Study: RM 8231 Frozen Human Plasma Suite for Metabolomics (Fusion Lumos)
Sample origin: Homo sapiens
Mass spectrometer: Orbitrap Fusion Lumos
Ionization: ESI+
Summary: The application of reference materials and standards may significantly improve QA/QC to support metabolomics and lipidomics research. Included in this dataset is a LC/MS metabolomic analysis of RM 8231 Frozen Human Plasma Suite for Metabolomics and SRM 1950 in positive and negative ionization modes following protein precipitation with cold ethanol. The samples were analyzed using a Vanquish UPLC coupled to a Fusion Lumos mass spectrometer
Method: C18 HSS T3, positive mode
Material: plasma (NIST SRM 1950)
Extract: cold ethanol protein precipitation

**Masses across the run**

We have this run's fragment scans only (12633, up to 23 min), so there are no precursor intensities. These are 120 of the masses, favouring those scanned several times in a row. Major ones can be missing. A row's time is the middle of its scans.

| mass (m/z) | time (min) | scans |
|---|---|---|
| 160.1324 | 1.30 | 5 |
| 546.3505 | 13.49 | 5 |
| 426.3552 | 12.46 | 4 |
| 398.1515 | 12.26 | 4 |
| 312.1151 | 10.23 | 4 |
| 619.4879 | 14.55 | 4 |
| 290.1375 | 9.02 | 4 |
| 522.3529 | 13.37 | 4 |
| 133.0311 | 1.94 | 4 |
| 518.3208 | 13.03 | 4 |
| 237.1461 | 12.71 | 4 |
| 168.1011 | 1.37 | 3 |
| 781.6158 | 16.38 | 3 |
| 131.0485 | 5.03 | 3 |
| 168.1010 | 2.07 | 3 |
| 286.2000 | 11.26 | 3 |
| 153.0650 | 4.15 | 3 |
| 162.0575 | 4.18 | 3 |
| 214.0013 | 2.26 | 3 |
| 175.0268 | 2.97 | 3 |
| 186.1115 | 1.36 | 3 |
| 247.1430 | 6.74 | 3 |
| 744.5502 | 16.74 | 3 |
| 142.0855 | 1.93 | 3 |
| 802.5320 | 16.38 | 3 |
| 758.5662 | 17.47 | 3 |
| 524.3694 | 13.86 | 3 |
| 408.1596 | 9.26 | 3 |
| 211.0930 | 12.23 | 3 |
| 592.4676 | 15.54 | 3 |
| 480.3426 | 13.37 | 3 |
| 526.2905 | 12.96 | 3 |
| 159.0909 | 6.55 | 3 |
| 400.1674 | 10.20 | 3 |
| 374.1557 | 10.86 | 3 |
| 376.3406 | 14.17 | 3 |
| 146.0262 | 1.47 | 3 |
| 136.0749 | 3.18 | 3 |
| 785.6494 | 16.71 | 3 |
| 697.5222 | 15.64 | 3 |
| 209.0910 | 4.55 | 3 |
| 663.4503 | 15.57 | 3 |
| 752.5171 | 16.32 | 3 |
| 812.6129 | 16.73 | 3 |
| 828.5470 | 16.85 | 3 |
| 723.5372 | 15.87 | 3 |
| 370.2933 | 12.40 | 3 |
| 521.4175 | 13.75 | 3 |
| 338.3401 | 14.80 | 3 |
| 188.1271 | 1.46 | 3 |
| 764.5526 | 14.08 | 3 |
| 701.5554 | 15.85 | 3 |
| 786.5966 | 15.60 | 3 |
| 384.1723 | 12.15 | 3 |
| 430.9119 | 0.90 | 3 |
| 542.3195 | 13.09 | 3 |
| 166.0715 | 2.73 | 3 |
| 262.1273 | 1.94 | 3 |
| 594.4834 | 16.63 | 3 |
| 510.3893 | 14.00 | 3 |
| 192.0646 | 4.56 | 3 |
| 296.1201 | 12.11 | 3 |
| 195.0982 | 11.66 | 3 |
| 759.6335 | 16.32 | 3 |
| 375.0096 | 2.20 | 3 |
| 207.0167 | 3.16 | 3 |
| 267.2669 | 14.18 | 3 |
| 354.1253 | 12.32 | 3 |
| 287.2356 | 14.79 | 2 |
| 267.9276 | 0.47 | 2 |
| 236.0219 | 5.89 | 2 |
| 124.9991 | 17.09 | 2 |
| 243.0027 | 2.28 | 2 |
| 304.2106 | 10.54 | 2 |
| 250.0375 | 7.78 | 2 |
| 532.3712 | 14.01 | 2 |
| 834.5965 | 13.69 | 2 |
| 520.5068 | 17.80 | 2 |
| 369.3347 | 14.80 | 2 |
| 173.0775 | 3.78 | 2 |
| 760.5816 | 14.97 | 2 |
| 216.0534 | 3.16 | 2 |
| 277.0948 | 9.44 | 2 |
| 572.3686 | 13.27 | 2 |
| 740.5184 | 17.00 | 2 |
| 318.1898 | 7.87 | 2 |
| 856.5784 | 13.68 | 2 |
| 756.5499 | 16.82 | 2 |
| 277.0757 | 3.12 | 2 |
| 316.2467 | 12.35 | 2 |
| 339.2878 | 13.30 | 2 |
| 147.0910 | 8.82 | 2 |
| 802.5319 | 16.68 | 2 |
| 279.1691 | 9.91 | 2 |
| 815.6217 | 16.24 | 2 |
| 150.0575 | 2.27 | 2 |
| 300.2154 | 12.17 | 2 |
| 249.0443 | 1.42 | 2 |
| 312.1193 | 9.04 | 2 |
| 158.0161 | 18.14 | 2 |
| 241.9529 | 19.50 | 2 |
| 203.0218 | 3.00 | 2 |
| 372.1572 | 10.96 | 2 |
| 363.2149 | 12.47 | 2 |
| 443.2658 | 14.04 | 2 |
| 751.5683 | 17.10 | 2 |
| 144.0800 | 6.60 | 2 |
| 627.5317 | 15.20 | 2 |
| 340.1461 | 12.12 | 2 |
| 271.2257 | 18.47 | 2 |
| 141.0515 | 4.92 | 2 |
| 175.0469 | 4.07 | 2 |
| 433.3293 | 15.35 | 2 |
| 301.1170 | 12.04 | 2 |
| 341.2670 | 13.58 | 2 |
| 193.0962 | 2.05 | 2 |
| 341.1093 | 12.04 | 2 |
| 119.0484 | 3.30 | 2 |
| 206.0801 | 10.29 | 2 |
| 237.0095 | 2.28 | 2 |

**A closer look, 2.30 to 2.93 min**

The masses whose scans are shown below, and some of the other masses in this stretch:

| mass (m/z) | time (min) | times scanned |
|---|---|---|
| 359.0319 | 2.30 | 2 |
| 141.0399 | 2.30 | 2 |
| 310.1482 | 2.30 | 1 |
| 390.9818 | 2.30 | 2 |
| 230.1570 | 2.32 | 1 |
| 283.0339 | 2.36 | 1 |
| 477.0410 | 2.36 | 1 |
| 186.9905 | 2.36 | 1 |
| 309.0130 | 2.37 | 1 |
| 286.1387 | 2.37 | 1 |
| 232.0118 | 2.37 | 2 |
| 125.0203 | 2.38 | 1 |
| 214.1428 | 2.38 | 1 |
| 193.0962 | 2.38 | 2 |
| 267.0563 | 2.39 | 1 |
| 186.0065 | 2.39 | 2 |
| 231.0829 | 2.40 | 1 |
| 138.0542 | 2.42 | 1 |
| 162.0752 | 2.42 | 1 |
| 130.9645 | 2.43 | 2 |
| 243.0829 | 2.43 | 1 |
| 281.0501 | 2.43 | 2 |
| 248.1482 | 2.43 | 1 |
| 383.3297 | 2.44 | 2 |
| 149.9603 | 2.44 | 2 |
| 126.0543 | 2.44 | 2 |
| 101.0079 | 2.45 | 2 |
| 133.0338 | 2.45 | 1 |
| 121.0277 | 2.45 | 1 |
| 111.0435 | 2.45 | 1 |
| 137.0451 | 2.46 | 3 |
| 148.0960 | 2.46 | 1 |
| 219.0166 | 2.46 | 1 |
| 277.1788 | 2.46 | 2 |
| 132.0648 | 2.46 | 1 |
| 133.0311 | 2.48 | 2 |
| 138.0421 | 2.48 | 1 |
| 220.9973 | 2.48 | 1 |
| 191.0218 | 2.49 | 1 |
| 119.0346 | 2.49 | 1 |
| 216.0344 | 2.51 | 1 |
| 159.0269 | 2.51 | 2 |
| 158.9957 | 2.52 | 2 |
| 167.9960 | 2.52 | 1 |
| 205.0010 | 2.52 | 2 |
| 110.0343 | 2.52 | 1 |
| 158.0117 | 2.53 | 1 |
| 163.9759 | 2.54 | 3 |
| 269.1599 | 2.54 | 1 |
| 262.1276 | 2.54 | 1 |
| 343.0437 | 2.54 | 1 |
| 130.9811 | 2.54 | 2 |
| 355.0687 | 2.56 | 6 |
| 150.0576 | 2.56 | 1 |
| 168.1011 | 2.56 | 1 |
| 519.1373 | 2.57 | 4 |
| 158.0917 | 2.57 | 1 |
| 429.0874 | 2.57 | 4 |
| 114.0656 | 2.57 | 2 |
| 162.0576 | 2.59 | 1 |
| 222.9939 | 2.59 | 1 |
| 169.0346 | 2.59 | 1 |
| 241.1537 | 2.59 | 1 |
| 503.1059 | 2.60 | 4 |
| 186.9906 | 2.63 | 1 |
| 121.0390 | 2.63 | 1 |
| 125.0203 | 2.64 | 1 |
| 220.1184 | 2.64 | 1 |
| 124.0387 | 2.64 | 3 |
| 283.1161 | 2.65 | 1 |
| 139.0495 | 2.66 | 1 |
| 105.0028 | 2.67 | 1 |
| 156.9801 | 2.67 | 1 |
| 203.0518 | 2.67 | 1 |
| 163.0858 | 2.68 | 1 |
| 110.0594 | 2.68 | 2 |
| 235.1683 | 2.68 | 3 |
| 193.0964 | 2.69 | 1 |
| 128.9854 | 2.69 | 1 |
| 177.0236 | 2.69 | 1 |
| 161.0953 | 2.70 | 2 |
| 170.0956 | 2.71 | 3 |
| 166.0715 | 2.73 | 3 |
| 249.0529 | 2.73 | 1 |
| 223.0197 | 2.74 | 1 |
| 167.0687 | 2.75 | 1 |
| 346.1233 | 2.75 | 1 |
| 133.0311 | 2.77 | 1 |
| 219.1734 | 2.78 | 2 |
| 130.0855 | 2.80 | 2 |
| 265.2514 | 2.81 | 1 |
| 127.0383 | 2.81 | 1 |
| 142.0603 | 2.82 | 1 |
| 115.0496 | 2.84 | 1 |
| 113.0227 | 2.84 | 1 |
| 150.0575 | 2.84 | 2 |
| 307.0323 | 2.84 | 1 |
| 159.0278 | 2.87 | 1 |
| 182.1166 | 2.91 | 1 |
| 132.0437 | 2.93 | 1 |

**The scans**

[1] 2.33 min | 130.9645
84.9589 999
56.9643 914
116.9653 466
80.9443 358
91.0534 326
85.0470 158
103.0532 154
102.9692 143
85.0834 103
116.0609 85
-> Mass differences fit CO to 102.9692, CH2O2 to 84.9589, C2H2O3 to 56.9643.

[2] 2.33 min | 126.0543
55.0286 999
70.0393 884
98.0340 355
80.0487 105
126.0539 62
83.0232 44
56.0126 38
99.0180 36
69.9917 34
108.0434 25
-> Ion formula C6H8NO2+; adduct and structure open. This scan alone may not settle the call. Much of the strong signal is not assigned to this ion.

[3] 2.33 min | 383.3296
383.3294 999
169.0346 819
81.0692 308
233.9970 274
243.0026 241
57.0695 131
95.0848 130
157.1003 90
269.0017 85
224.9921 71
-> Tentative composition C27H43O+.

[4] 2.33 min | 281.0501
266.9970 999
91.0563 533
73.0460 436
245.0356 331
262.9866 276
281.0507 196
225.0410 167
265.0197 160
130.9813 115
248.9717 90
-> Likely siloxane background ion. Estimated probability 0.95.

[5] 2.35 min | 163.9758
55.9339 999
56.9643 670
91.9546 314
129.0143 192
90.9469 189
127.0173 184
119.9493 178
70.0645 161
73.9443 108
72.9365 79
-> Likely iron adduct ion: FeC3H8O4+. Estimated probability 0.97.

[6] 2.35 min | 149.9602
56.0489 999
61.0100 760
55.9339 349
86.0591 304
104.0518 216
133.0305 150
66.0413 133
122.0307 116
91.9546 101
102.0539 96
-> Likely iron adduct ion: FeC2H6O4+. This scan alone may not settle the call. Estimated probability 0.95.

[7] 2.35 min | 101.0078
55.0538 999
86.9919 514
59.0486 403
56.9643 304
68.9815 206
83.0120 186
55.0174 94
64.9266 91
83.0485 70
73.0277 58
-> Mass differences fit CH4O to 68.9815.

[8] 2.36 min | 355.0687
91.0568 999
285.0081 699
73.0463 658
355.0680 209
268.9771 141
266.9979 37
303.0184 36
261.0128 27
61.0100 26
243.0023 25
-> Likely siloxane background ion. Estimated probability 0.95.

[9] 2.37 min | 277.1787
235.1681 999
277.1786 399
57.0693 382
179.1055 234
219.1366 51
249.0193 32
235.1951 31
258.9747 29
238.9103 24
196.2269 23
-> [M+H]+ of C17H24O3; a weak lead is (2,6-ditert-butyl-4-formylphenyl) acetate, CC(=O)Oc1c(C(C)(C)C)cc(C=O)cc1C(C)(C)C or something close to it. Estimated probability 0.51.
Peaks: 277.1786 C17H25O3+ precursor; 235.1681 C15H23O2+ (loss of C2H2O); 219.1366 C14H19O2+ (loss of C3H6O); 179.1055 C11H15O2+ (loss of C6H10O); 57.0693 C4H9+
Possible structures for C17H24O3 [M+H]+ (probability): 0.29 (2,6-ditert-butyl-4-formylphenyl) acetate, CC(=O)Oc1c(C(C)(C)C)cc(C=O)cc1C(C)(C)C; 0.05 (2,4-ditert-butyl-6-formylphenyl) acetate, CC(=O)Oc1c(C=O)cc(C(C)(C)C)cc1C(C)(C)C; 0.03 (3,6-ditert-butyl-2-formylphenyl) acetate, CC(=O)Oc1c(C(C)(C)C)ccc(C(C)(C)C)c1C=O; 0.03 CC(=O)OC=C1C=C(C(C)(C)C)C(=O)C(C(C)(C)C)=C1; 0.60 other

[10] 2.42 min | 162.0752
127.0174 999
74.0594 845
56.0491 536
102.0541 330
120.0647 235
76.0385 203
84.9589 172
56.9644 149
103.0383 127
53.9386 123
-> Ion C6H12NO4+, likely [M+H]+ of C6H11NO4; structure open. Estimated probability 0.96. Likely class: Carboxylic acids and derivatives.
Peaks: 120.0647 C4H10NO3+ (loss of C2H2O); 103.0383 C4H7O3+ (loss of C2H5NO); 102.0541 C4H8NO2+ (loss of C2H4O2); 76.0385 C2H6NO2+ (loss of C4H6O2); 74.0594 C3H8NO+ (loss of C3H4O3); 56.0491 C3H6N+
Possible structures for C6H11NO4 [M+H]+ (probability): 0.10 N-acetyl-threonine, CC(=O)NC(C(=O)O)C(C)O; 0.90 other

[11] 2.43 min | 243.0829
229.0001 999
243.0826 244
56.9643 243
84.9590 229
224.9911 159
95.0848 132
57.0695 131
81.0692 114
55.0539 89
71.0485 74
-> Fragments with one fitting formula: 81.0692 C6H9+, 71.0485 C4H7O+, 57.0695 C4H9+, 55.0539 C4H7+.

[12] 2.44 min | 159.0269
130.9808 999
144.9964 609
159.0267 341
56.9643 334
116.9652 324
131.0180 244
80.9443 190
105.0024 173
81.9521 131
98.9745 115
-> Tentative composition C5H4N4NaO+. This ion alone may not settle the call. Much of the strong signal is not assigned to this ion.

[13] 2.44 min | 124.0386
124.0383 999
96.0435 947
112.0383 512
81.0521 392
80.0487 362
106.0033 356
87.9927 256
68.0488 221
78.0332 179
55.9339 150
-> Ion C6H6NO2+, likely [M+H]+ of C6H5NO2; structure open. Estimated probability 0.79.
Peaks: 124.0383 C6H6NO2+ precursor; 96.0435 C5H6NO+ (loss of CO); 80.0487 C5H6N+ (loss of CO2); 78.0332 C5H4N+ (loss of CH2O2); 68.0488 C4H6N+ (loss of C2O2)

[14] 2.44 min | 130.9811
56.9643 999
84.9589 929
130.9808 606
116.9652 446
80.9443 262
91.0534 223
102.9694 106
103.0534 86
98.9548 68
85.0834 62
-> Unknown.

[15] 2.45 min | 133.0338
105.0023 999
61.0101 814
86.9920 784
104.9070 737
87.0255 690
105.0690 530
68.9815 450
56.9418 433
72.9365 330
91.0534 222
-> Likely magnesium adduct ion: MgC3H9O4+. Estimated probability 0.97.

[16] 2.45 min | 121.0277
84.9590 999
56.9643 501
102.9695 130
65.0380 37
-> Likely calcium adduct ion: CaCH9N2O2+. Estimated probability 0.88.

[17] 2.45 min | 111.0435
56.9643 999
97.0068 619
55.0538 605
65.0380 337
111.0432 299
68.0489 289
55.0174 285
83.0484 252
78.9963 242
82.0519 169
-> Ion C6H7O2+, likely [M+H]+ of C6H6O2; structure open. Much of the strong signal is not assigned to this ion.

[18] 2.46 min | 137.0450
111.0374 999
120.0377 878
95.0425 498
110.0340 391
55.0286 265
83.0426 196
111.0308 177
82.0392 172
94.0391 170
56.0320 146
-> Ion C5H5N4O+, likely [M+H]+ of C5H4N4O; structure open. Much of the strong signal is not assigned to this ion.

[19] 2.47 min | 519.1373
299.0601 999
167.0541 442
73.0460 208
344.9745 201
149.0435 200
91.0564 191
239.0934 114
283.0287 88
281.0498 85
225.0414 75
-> Likely siloxane background ion. Estimated probability 0.95.

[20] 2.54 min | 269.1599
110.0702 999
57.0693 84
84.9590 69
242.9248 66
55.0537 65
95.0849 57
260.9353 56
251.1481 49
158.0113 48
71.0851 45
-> [M+H]+ of C12H20N4O3; a weak lead is Histidinyl-Isoleucine, CCC(C)C(NC(=O)C(N)Cc1c[nH]cn1)C(=O)O or something close to it. Estimated probability 0.56. Likely class: Carboxylic acids and derivatives.
Peaks: 251.1481 C12H19N4O2+ (loss of H2O); 110.0702 C5H8N3+; 95.0849 C7H11+; 71.0851 C5H11+; 57.0693 C4H9+; 55.0537 C4H7+

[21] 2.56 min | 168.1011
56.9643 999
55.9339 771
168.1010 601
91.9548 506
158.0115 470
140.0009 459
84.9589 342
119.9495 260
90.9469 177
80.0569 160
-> Tentative composition C9H14NO2+. Much of the strong signal is not assigned to this ion.

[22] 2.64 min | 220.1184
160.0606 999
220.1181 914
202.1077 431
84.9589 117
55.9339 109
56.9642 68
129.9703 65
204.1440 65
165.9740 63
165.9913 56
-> [M+H]+ of C10H13N5O; a weak lead is Zeatin, CC(=CCNc1nc[nH]c2ncnc1-2)CO or something close to it. This scan alone may not settle the call. Estimated probability 0.51.
Peaks: 220.1181 C10H14N5O+ precursor; 202.1077 C10H12N5+ (loss of H2O); 160.0606 C7H6N5+ (loss of C3H8O)
Possible structures for C10H13N5O [M+H]+ (probability): 0.21 Zeatin, CC(=CCNc1nc[nH]c2ncnc1-2)CO; 0.03 2-(5-methyloxolan-2-yl)-7H-purin-6-amine, CC1CCC(c2nc(N)c3[nH]cnc3n2)O1; 0.76 other

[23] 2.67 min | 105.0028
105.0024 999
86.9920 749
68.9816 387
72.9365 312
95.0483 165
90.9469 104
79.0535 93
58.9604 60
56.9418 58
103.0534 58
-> Mass differences fit H2O to 86.9920, 2 H2O to 68.9816.

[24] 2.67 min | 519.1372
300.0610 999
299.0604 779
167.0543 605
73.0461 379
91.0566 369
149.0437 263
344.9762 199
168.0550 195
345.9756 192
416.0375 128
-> Likely siloxane background ion. Estimated probability 0.95.

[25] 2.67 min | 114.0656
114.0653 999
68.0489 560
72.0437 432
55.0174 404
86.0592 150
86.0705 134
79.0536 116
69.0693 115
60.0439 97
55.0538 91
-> Tentative composition C4H8N3O+.

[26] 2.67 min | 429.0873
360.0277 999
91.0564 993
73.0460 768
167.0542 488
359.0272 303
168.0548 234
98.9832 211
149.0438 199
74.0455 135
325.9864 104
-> Likely siloxane background ion. This scan alone may not settle the call. Estimated probability 0.93.

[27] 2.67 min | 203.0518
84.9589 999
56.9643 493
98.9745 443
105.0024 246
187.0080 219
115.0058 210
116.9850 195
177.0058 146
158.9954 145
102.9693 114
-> Unknown.

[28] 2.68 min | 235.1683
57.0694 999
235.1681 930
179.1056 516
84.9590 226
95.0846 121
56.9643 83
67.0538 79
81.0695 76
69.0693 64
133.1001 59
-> [M+H]+ of C15H22O2; a weak lead is 3,5-Ditert-butyl-4-hydroxybenzaldehyde, CC(C)(C)c1cc(C=O)cc(C(C)(C)C)c1O or something close to it. Estimated probability 0.52.
Peaks: 235.1681 C15H23O2+ precursor; 179.1056 C11H15O2+ (loss of C4H8); 133.1001 C10H13+; 95.0846 C7H11+; 81.0695 C6H9+; 69.0693 C5H9+; 67.0538 C5H7+; 57.0694 C4H9+
Possible structures for C15H22O2 [M+H]+ (probability): 0.35 3,5-Ditert-butyl-4-hydroxybenzaldehyde, CC(C)(C)c1cc(C=O)cc(C(C)(C)C)c1O; 0.12 3,5-Di-tert-butylsalicylaldehyde, CC(C)(C)c1cc(C=O)c(O)c(C(C)(C)C)c1; 0.53 other

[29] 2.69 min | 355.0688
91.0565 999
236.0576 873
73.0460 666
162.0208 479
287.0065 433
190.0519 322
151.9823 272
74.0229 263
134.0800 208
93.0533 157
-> Mass differences fit C5H8 to 287.0065. Fragments with one fitting formula: 134.0800 C5H12NO3+, 93.0533 C3H9O3+, 74.0229 C2H4NO2+.

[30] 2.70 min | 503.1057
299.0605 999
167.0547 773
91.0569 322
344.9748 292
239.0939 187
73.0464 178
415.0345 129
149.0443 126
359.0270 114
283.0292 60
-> Likely siloxane background ion. Estimated probability 0.95.

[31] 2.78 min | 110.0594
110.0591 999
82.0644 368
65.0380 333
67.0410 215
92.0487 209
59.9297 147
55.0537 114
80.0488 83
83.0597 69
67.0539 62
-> Ion formula C6H8NO+; adduct and structure open. Estimated probability 1.00.
Peaks: 110.0591 C6H8NO+ precursor; 92.0487 C6H6N+ (loss of H2O); 82.0644 C5H8N+ (loss of CO); 80.0488 C5H6N+ (loss of CH2O); 67.0539 C5H7+ (loss of HNCO); 65.0380 C5H5+ (loss of CH3NO); 55.0537 C4H7+ (loss of C2HNO)

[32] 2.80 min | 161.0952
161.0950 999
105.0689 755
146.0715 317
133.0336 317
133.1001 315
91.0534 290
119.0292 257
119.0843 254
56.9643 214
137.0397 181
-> Ion formula C11H13O+; adduct and structure open. Estimated probability 0.99.
Peaks: 161.0950 C11H13O+ precursor; 146.0715 C10H10O+•; 133.1001 C10H13+ (loss of CO); 119.0843 C9H11+ (loss of C2H2O); 105.0689 C8H9+ (loss of C3H4O); 91.0534 C7H7+ (loss of C4H6O)

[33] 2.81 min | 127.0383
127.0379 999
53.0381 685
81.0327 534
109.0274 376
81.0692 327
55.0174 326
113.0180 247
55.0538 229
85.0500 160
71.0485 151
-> Ion formula C6H7O3+; adduct and structure open. Estimated probability 1.00.
Peaks: 127.0379 C6H7O3+ precursor; 109.0274 C6H5O2+ (loss of H2O); 81.0327 C5H5O+ (loss of CH2O2); 71.0485 C4H7O+ (loss of C2O2); 55.0538 C4H7+ (loss of C2O3); 55.0174 C3H3O+ (loss of C3H4O2); 53.0381 C4H5+ (loss of C2H2O3)

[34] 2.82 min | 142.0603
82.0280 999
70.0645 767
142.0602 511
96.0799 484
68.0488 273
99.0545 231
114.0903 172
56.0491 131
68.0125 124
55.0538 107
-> Ion C5H8N3O2+, likely [M+H]+ of C5H7N3O2; structure open. Estimated probability 0.97. Likely class: Diazines.
Peaks: 142.0602 C5H8N3O2+ precursor; 99.0545 C4H7N2O+ (loss of HNCO); 82.0280 C4H4NO+ (loss of CH4N2O); 70.0645 C4H8N+ (loss of CN2O2); 68.0488 C4H6N+ (loss of CH2N2O2); 68.0125 C3H2NO+ (loss of C2H6N2O); 56.0491 C3H6N+ (loss of C2H2N2O2); 55.0538 C4H7+ (loss of CHN3O2)
Possible structures for C5H7N3O2 [M+H]+ (probability): 0.18 6-Amino-1-methyluracil, Cn1c(N)cc(=O)[nH]c1=O; 0.82 other

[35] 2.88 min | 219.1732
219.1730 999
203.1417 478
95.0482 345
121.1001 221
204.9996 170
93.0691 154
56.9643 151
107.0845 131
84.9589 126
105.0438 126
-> Ion formula C15H23O+; adduct and structure open. Estimated probability 1.00.
Peaks: 219.1730 C15H23O+ precursor; 203.1417 C14H19O+ (loss of CH4); 121.1001 C9H13+ (loss of C6H10O); 107.0845 C8H11+; 95.0482 C6H7O+; 93.0691 C7H9+
Possible structures for C15H24O2 [M+H-H2O]+ (probability): 0.28 3,5-Di-tert-butyl-4-hydroxybenzyl alcohol, CC(C)(C)c1cc(CO)cc(C(C)(C)C)c1O; 0.72 other

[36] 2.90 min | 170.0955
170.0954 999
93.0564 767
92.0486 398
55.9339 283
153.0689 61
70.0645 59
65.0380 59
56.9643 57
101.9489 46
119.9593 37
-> Ion formula C12H12N+; adduct and structure open. Estimated probability 1.00. Likely class: Benzene and substituted derivatives.
Peaks: 170.0954 C12H12N+ precursor; 153.0689 C12H9+ (loss of NH3); 93.0564 C6H7N+•; 92.0486 C6H6N+ (loss of C6H6); 70.0645 C4H8N+; 65.0380 C5H5+

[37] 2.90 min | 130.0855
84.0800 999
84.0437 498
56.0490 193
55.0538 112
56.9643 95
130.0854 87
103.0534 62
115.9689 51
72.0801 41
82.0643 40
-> Ion formula C6H12NO2+; adduct and structure open. Estimated probability 1.00.
Peaks: 130.0854 C6H12NO2+ precursor; 84.0800 C5H10N+ (loss of CH2O2); 84.0437 C4H6NO+ (loss of C2H6O); 72.0801 C4H10N+ (loss of C2H2O2); 56.0490 C3H6N+ (loss of C3H6O2); 55.0538 C4H7+ (loss of C2H5NO2)

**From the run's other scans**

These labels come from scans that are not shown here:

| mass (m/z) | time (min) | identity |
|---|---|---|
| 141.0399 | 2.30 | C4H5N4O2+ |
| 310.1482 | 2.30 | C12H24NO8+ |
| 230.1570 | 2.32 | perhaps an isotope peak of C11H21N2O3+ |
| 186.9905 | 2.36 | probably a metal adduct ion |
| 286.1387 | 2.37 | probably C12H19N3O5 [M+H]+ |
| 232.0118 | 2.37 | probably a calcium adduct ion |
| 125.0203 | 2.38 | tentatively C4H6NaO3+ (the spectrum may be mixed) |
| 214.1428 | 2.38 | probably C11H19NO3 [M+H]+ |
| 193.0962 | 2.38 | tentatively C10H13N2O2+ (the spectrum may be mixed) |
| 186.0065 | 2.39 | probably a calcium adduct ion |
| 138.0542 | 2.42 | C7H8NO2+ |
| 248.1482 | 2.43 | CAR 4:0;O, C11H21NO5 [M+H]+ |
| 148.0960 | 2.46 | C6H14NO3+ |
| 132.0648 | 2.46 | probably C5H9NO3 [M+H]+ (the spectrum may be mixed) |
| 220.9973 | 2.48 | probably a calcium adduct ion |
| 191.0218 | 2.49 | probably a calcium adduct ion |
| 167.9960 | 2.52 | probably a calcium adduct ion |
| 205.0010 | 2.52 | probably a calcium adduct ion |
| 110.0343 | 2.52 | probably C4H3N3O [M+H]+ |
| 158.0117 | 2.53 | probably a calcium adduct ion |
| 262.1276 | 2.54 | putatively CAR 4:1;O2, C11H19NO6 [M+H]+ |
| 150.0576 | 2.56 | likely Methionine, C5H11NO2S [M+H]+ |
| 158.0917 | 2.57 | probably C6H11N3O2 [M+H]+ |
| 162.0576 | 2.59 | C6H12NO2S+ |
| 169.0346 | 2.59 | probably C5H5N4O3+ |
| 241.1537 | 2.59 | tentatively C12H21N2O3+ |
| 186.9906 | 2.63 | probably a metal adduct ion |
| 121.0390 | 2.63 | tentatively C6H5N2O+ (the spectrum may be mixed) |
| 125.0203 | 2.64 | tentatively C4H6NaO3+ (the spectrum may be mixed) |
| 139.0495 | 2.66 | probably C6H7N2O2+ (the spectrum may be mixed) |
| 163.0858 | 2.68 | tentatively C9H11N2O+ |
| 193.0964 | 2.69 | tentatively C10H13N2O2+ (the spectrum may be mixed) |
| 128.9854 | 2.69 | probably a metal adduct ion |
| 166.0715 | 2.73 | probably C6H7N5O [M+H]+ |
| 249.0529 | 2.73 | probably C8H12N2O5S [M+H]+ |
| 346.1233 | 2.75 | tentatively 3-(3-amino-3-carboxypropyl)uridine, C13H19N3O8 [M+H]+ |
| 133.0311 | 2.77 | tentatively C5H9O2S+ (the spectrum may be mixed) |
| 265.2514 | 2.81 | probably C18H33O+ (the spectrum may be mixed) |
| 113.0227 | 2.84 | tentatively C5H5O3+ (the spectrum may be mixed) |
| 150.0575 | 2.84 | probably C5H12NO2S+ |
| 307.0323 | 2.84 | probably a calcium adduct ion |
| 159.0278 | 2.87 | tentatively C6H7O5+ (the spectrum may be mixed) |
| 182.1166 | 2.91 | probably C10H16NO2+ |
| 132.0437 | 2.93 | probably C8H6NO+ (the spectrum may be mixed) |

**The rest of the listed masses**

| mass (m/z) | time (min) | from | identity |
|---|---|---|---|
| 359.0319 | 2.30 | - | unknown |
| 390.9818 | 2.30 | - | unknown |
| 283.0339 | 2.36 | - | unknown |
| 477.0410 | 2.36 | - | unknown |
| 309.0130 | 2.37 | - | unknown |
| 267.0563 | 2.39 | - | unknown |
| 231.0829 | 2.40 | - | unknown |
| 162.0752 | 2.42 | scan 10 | probably C6H11NO4 [M+H]+ |
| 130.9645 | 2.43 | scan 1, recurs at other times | unknown (perhaps background, or a peak's tail) |
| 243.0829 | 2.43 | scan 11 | unknown |
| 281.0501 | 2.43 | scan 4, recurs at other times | probably a siloxane background ion (perhaps background, or a peak's tail) |
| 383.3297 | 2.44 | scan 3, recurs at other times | tentatively C27H43O+ (perhaps background, or a peak's tail) |
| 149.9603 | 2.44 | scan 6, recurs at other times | probably an iron adduct ion (perhaps background, or a peak's tail) |
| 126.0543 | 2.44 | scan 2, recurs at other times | probably C6H8NO2+ (the spectrum may be mixed) (perhaps background, or a peak's tail) |
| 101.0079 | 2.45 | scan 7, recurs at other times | unknown (perhaps background, or a peak's tail) |
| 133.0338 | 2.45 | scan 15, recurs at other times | probably a magnesium adduct ion (perhaps background, or a peak's tail) |
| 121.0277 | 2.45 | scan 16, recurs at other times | probably a calcium adduct ion (perhaps background, or a peak's tail) |
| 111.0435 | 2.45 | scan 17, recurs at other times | probably C6H6O2 [M+H]+ (the spectrum may be mixed) (perhaps background, or a peak's tail) |
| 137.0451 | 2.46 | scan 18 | probably C5H4N4O [M+H]+ (the spectrum may be mixed) |
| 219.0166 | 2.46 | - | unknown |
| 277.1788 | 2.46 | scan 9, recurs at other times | tentatively (2,6-ditert-butyl-4-formylphenyl) acetate or an isomer, C17H24O3 [M+H]+, usually a lab contaminant (perhaps background, or a peak's tail) |
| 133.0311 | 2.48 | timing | probably [M+H-NH3]+ of the molecule that gives 150.0576 (likely Methionine) |
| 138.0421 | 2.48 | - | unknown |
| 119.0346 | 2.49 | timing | probably [M+H-H2O]+ of the molecule that gives 137.0451 (C5H4N4O) |
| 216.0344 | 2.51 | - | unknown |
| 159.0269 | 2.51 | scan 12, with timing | probably [M+Na]+ of the molecule that gives 137.0451 (C5H4N4O) |
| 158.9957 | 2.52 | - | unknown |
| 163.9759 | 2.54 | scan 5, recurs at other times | probably an iron adduct ion (perhaps background, or a peak's tail) |
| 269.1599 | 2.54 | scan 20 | tentatively Histidinyl-Isoleucine or an isomer, C12H20N4O3 [M+H]+ |
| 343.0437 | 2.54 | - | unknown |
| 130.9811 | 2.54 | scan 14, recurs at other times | unknown (perhaps background, or a peak's tail) |
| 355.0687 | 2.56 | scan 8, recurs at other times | probably a siloxane background ion (perhaps background, or a peak's tail) |
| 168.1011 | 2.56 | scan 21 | tentatively C9H14NO2+ (the spectrum may be mixed) |
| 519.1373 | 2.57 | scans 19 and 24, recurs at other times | probably a siloxane background ion (perhaps background, or a peak's tail) |
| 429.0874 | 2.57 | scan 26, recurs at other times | probably a siloxane background ion (perhaps background, or a peak's tail) |
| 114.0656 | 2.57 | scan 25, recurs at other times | tentatively C4H8N3O+ (perhaps background, or a peak's tail) |
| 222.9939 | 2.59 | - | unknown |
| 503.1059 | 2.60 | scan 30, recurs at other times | probably a siloxane background ion (perhaps background, or a peak's tail) |
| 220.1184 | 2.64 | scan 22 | tentatively Zeatin or an isomer, C10H13N5O [M+H]+ |
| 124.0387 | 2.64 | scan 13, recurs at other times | probably C6H5NO2 [M+H]+ (perhaps background, or a peak's tail) |
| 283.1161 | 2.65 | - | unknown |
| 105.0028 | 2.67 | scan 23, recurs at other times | unknown (perhaps background, or a peak's tail) |
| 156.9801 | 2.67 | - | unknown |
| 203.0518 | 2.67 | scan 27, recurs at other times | unknown (perhaps background, or a peak's tail) |
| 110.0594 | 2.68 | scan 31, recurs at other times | C6H8NO+ (perhaps background, or a peak's tail) |
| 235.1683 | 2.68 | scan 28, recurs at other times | tentatively 3,5-Ditert-butyl-4-hydroxybenzaldehyde or an isomer, C15H22O2 [M+H]+, usually a lab contaminant (perhaps background, or a peak's tail) |
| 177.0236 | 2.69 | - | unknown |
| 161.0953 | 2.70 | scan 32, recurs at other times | C11H13O+ (perhaps background, or a peak's tail) |
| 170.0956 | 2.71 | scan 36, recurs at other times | C12H12N+ (perhaps background, or a peak's tail) |
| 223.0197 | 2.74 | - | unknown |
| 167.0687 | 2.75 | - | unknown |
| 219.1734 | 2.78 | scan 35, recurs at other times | C15H23O+ (perhaps background, or a peak's tail) |
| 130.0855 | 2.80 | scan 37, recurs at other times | C6H12NO2+ (perhaps background, or a peak's tail) |
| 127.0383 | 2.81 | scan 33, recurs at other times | C6H7O3+ (perhaps background, or a peak's tail) |
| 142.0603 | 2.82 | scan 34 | probably C5H7N3O2 [M+H]+ |
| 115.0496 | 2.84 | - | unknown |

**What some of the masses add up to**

- At 2.46 min, 3 masses probably come from one molecule, C5H4N4O: 137.0451 [M+H]+, 159.0269 [M+Na]+ and 119.0346 [M+H-H2O]+.
- At 2.56 min, 2 masses probably come from one molecule, likely Methionine (C5H11NO2S): 150.0576 [M+H]+ and 133.0311 [M+H-NH3]+.